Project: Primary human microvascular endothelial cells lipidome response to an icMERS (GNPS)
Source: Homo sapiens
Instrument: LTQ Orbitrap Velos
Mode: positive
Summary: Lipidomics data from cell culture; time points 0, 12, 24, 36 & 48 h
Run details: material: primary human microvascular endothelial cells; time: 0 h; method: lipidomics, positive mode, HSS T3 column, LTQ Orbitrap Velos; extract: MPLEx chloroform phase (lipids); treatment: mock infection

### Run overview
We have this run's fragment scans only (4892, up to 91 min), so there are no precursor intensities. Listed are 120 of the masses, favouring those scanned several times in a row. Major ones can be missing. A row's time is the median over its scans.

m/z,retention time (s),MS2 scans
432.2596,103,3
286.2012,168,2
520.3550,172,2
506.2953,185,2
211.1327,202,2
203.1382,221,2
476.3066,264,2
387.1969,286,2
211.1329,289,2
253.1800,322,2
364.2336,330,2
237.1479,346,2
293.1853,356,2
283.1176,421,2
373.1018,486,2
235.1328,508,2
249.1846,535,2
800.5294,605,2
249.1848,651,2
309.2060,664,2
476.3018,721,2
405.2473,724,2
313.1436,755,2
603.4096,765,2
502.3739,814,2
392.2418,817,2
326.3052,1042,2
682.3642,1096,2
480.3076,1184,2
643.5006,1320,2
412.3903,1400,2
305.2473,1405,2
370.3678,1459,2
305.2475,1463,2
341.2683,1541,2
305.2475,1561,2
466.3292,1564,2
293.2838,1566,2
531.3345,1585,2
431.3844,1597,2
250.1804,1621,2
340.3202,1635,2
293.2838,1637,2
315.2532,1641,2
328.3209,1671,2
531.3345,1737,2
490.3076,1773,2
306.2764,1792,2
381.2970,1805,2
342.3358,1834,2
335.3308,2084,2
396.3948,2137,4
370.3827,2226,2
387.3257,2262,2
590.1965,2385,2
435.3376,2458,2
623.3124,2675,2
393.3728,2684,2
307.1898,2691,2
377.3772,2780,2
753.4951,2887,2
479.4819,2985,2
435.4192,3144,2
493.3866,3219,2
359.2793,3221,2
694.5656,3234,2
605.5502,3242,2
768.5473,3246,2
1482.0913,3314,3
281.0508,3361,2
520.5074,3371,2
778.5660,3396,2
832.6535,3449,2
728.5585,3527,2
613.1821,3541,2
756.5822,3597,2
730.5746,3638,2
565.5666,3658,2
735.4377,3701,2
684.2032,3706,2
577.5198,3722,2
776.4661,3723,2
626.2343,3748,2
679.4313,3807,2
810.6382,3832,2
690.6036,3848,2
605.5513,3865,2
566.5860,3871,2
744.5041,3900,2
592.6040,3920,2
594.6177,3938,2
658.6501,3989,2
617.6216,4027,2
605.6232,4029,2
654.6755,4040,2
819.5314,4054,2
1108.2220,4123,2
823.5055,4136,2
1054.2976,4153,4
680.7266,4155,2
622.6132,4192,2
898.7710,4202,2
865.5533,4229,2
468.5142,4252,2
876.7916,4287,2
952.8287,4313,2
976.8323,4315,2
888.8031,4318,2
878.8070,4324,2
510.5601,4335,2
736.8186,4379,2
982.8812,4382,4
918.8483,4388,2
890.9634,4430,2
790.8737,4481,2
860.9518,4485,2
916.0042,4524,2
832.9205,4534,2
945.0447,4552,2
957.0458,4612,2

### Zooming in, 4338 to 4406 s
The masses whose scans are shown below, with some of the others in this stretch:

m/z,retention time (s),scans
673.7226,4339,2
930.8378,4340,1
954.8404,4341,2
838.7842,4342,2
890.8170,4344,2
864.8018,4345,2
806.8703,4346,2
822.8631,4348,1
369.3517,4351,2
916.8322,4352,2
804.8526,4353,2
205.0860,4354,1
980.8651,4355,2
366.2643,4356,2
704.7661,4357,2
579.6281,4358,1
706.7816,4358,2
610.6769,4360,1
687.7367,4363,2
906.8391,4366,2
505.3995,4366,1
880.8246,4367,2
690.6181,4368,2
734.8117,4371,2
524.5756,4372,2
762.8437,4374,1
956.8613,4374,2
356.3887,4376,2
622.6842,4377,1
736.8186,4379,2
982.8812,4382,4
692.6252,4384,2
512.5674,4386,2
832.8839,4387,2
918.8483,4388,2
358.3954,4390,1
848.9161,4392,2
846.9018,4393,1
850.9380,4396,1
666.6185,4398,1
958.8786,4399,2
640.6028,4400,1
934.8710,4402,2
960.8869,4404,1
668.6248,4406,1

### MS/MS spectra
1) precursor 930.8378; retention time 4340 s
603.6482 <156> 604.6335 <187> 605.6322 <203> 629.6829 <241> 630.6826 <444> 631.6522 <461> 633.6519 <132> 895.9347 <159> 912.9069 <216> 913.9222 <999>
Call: Tentative composition C59H110NO6+. The selected precursor is its M+2 isotope peak.

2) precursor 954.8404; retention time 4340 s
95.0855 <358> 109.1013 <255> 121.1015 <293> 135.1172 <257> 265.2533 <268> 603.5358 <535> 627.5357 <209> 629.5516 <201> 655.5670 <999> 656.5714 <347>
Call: Tentative composition C61H110NO6+.

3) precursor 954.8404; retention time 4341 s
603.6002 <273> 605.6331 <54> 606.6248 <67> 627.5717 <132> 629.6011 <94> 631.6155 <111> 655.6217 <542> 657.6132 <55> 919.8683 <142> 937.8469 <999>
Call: The ion is C61H110NO6+. The selected precursor is its M+2 isotope peak.

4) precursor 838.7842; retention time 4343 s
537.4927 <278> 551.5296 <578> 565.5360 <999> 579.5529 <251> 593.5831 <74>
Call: The ion is C52H104NO6+.

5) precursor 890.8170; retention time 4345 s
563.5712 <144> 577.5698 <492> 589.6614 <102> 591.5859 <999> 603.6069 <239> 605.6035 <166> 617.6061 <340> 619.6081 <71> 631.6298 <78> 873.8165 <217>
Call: The ion is C56H108NO6+. A better scan would help confirm this.

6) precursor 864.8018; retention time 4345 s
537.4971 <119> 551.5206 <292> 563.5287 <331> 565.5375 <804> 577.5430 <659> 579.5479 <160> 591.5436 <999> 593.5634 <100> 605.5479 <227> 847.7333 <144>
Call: The ion is C54H106NO6+. A better scan would help confirm this.

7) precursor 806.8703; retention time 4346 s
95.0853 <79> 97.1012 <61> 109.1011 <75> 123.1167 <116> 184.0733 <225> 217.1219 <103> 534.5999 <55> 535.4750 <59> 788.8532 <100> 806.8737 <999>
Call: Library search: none. No formula scored well. Low-mass fragments fit 123.1167 C9H15+, 109.1011 C8H13+, 97.1012 C7H13+, 95.0853 C7H11+.

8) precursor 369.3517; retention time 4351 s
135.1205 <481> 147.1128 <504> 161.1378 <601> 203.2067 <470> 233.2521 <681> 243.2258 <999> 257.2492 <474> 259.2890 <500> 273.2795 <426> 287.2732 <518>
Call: The ion is C27H45+. A better scan would help confirm this. Much of the strong signal is not assigned to this ion.

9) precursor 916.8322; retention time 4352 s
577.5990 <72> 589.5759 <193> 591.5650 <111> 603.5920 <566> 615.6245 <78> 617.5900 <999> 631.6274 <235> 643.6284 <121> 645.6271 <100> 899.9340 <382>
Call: Tentative composition C58H110NO6+. (p = 0.79). Likely class: Glycerolipids.
Fragment ions:
643.6284 = C43H81NO2+•
617.5900 = C41H77O3+

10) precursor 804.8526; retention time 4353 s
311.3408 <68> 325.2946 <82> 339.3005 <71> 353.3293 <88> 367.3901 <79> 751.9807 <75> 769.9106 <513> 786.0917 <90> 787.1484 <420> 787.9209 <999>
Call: Tentative composition C54H110NO2+. A better scan would help confirm this. Much of the strong signal is not assigned to this ion.

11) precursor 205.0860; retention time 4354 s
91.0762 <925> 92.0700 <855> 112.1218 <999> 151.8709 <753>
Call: Tentative composition C12H13O3+.

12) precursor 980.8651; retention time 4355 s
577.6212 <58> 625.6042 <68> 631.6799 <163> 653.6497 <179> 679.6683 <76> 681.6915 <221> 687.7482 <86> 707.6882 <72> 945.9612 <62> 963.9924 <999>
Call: Tentative composition C63H114NO6+. Much of the strong signal is not assigned to this ion.

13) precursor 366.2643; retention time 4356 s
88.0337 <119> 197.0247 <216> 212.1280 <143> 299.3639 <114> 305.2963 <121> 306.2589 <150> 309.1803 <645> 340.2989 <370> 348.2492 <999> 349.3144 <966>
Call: Tentative composition C21H36NO4+. Much of the strong signal is not assigned to this ion.

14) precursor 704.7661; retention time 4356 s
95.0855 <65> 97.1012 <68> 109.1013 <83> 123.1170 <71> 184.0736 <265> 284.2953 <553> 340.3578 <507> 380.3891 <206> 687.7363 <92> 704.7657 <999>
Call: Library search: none. No formula scored well. Low-mass fragments fit 123.1170 C9H15+, 109.1013 C8H13+, 97.1012 C7H13+, 95.0855 C7H11+.

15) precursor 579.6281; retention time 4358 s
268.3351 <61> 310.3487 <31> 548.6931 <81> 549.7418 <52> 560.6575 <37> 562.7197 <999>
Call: Reads as inorganic or metal-containing ion. (p = 0.65)

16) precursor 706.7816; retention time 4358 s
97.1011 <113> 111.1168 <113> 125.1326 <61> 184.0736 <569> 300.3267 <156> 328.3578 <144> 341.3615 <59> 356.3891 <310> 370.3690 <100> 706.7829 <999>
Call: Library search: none. No formula scored well. Low-mass fragments fit 125.1326 C9H17+, 111.1168 C8H15+, 97.1011 C7H13+.

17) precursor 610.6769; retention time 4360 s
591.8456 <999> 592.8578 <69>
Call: Reads as inorganic or metal-containing ion. (p = 0.80)

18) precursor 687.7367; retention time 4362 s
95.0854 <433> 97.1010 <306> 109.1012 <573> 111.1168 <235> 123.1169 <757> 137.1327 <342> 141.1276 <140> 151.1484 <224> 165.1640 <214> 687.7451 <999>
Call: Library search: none. Ranked ion formulas (unconfirmed): C48H95O+ 0.73. If right, neutral C48H94O, [M+H]+. If C48H95O+: peaks explained: 165.1640 C12H21+, 151.1484 C11H19+, 141.1276 C9H17O+, 137.1327 C10H17+, 123.1169 C9H15+, 111.1168 C8H15+, 109.1012 C8H13+, 97.1010 C7H13+, 95.0854 C7H11+.

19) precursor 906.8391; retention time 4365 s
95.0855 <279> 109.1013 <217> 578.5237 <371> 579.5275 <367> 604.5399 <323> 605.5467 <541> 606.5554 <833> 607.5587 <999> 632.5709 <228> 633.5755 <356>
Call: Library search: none. No formula scored well. Low-mass fragments fit 109.1013 C8H13+, 95.0855 C7H11+.

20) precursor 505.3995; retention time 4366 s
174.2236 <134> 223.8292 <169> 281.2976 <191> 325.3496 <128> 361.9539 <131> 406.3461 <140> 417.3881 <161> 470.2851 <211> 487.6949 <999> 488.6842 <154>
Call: Tentative composition C30H53N2O4+. A better scan would help confirm this. Much of the strong signal is not assigned to this ion.

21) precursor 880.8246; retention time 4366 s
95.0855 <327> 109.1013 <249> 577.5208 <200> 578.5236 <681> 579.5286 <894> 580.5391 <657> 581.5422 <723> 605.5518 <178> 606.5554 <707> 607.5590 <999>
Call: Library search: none. No formula scored well. Low-mass fragments fit 109.1013 C8H13+, 95.0855 C7H11+.

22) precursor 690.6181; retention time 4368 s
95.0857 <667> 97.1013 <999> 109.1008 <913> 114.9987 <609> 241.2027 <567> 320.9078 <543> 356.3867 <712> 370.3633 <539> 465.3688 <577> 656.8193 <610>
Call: Tentative composition C47H80NO2+.

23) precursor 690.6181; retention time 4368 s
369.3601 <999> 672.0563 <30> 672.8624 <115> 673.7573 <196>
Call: Tentative composition C47H80NO2+. (p = 0.51)

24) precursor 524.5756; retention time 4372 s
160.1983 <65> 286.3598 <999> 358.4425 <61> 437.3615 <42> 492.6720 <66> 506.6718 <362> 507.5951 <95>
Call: The ion is C35H74NO+. A better scan would help confirm this.

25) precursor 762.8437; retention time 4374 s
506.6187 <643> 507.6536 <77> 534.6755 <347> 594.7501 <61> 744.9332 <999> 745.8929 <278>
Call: Tentative composition C52H108NO+. A better scan would help confirm this.

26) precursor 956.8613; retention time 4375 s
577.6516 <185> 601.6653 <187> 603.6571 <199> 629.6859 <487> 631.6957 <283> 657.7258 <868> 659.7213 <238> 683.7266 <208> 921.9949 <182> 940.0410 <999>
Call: Tentative composition C61H114NO6+.

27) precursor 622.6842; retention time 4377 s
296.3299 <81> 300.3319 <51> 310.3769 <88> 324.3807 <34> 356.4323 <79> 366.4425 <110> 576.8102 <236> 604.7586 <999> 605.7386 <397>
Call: Tentative composition C42H88NO+. A better scan would help confirm this.

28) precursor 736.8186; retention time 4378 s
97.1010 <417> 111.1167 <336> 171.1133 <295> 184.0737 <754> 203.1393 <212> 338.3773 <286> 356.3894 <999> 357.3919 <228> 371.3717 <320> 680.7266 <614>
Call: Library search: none. No formula scored well. Low-mass fragments fit 171.1133 C8H15N2O2+, 111.1167 C8H15+, 97.1010 C7H13+.

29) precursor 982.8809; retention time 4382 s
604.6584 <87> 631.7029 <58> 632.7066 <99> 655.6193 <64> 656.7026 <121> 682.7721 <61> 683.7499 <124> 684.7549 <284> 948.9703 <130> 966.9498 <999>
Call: Tentative composition C63H116NO6+. Much of the strong signal is not assigned to this ion.

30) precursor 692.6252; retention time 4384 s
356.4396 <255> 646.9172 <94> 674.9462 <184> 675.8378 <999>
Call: Reads as inorganic or metal-containing ion. (p = 0.65)

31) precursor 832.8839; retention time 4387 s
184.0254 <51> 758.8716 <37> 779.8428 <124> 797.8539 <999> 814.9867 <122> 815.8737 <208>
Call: Tentative composition C56H114NO2+. A better scan would help confirm this.

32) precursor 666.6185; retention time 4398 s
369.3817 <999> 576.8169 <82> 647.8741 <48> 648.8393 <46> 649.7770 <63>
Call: The ion is C45H80NO2+. A better scan would help confirm this. Much of the strong signal is not assigned to this ion.

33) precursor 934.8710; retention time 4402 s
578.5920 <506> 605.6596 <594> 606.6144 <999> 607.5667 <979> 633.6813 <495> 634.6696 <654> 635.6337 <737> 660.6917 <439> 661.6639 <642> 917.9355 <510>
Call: Tentative composition C59H114NO6+. The selected precursor is its M+2 isotope peak.

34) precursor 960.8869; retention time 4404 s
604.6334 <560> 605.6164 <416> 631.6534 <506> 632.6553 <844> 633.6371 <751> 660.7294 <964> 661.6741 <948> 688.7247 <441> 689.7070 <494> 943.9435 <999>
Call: Tentative composition C61H116NO6+. The selected precursor is its M+2 isotope peak.

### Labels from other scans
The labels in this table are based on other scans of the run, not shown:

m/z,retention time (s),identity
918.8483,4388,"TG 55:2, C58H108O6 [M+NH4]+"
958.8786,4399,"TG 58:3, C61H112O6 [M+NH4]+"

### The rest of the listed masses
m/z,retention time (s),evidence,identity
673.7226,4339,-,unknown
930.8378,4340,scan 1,perhaps an isotope peak of C59H110NO6+
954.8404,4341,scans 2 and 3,perhaps an isotope peak of C61H110NO6+
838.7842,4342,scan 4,probably C52H104NO6+
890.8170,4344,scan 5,probably C56H108NO6+
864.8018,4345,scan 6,probably C54H106NO6+
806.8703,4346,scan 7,unknown
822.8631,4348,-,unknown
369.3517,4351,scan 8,probably C27H45+ (the spectrum may be mixed)
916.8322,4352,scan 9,tentatively C58H110NO6+
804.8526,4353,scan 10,tentatively C54H110NO2+ (the spectrum may be mixed)
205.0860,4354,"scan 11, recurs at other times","tentatively C12H13O3+ (perhaps background, or a peak's tail)"
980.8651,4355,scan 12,tentatively C63H114NO6+ (the spectrum may be mixed)
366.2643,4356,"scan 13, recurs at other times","tentatively C21H36NO4+ (the spectrum may be mixed) (perhaps background, or a peak's tail)"
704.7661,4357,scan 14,unknown
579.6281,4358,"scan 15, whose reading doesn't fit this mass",unknown
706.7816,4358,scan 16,unknown
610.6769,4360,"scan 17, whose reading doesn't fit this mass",unknown
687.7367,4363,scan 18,unknown
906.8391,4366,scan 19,unknown
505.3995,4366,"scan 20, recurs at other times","tentatively C30H53N2O4+ (the spectrum may be mixed) (perhaps background, or a peak's tail)"
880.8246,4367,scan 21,unknown
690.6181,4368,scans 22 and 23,tentatively C47H80NO2+
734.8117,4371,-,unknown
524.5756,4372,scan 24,probably C35H74NO+
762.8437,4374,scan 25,tentatively C52H108NO+
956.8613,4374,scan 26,tentatively C61H114NO6+
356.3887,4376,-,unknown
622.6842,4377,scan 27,tentatively C42H88NO+
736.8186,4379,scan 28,unknown
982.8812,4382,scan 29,tentatively C63H116NO6+ (the spectrum may be mixed)
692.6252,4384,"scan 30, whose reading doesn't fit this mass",unknown
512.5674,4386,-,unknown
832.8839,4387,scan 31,tentatively C56H114NO2+
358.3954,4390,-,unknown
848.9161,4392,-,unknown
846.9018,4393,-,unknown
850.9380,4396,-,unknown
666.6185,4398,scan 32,probably C45H80NO2+ (the spectrum may be mixed)
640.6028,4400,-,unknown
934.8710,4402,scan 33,perhaps an isotope peak of C59H114NO6+
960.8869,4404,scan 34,perhaps an isotope peak of C61H116NO6+
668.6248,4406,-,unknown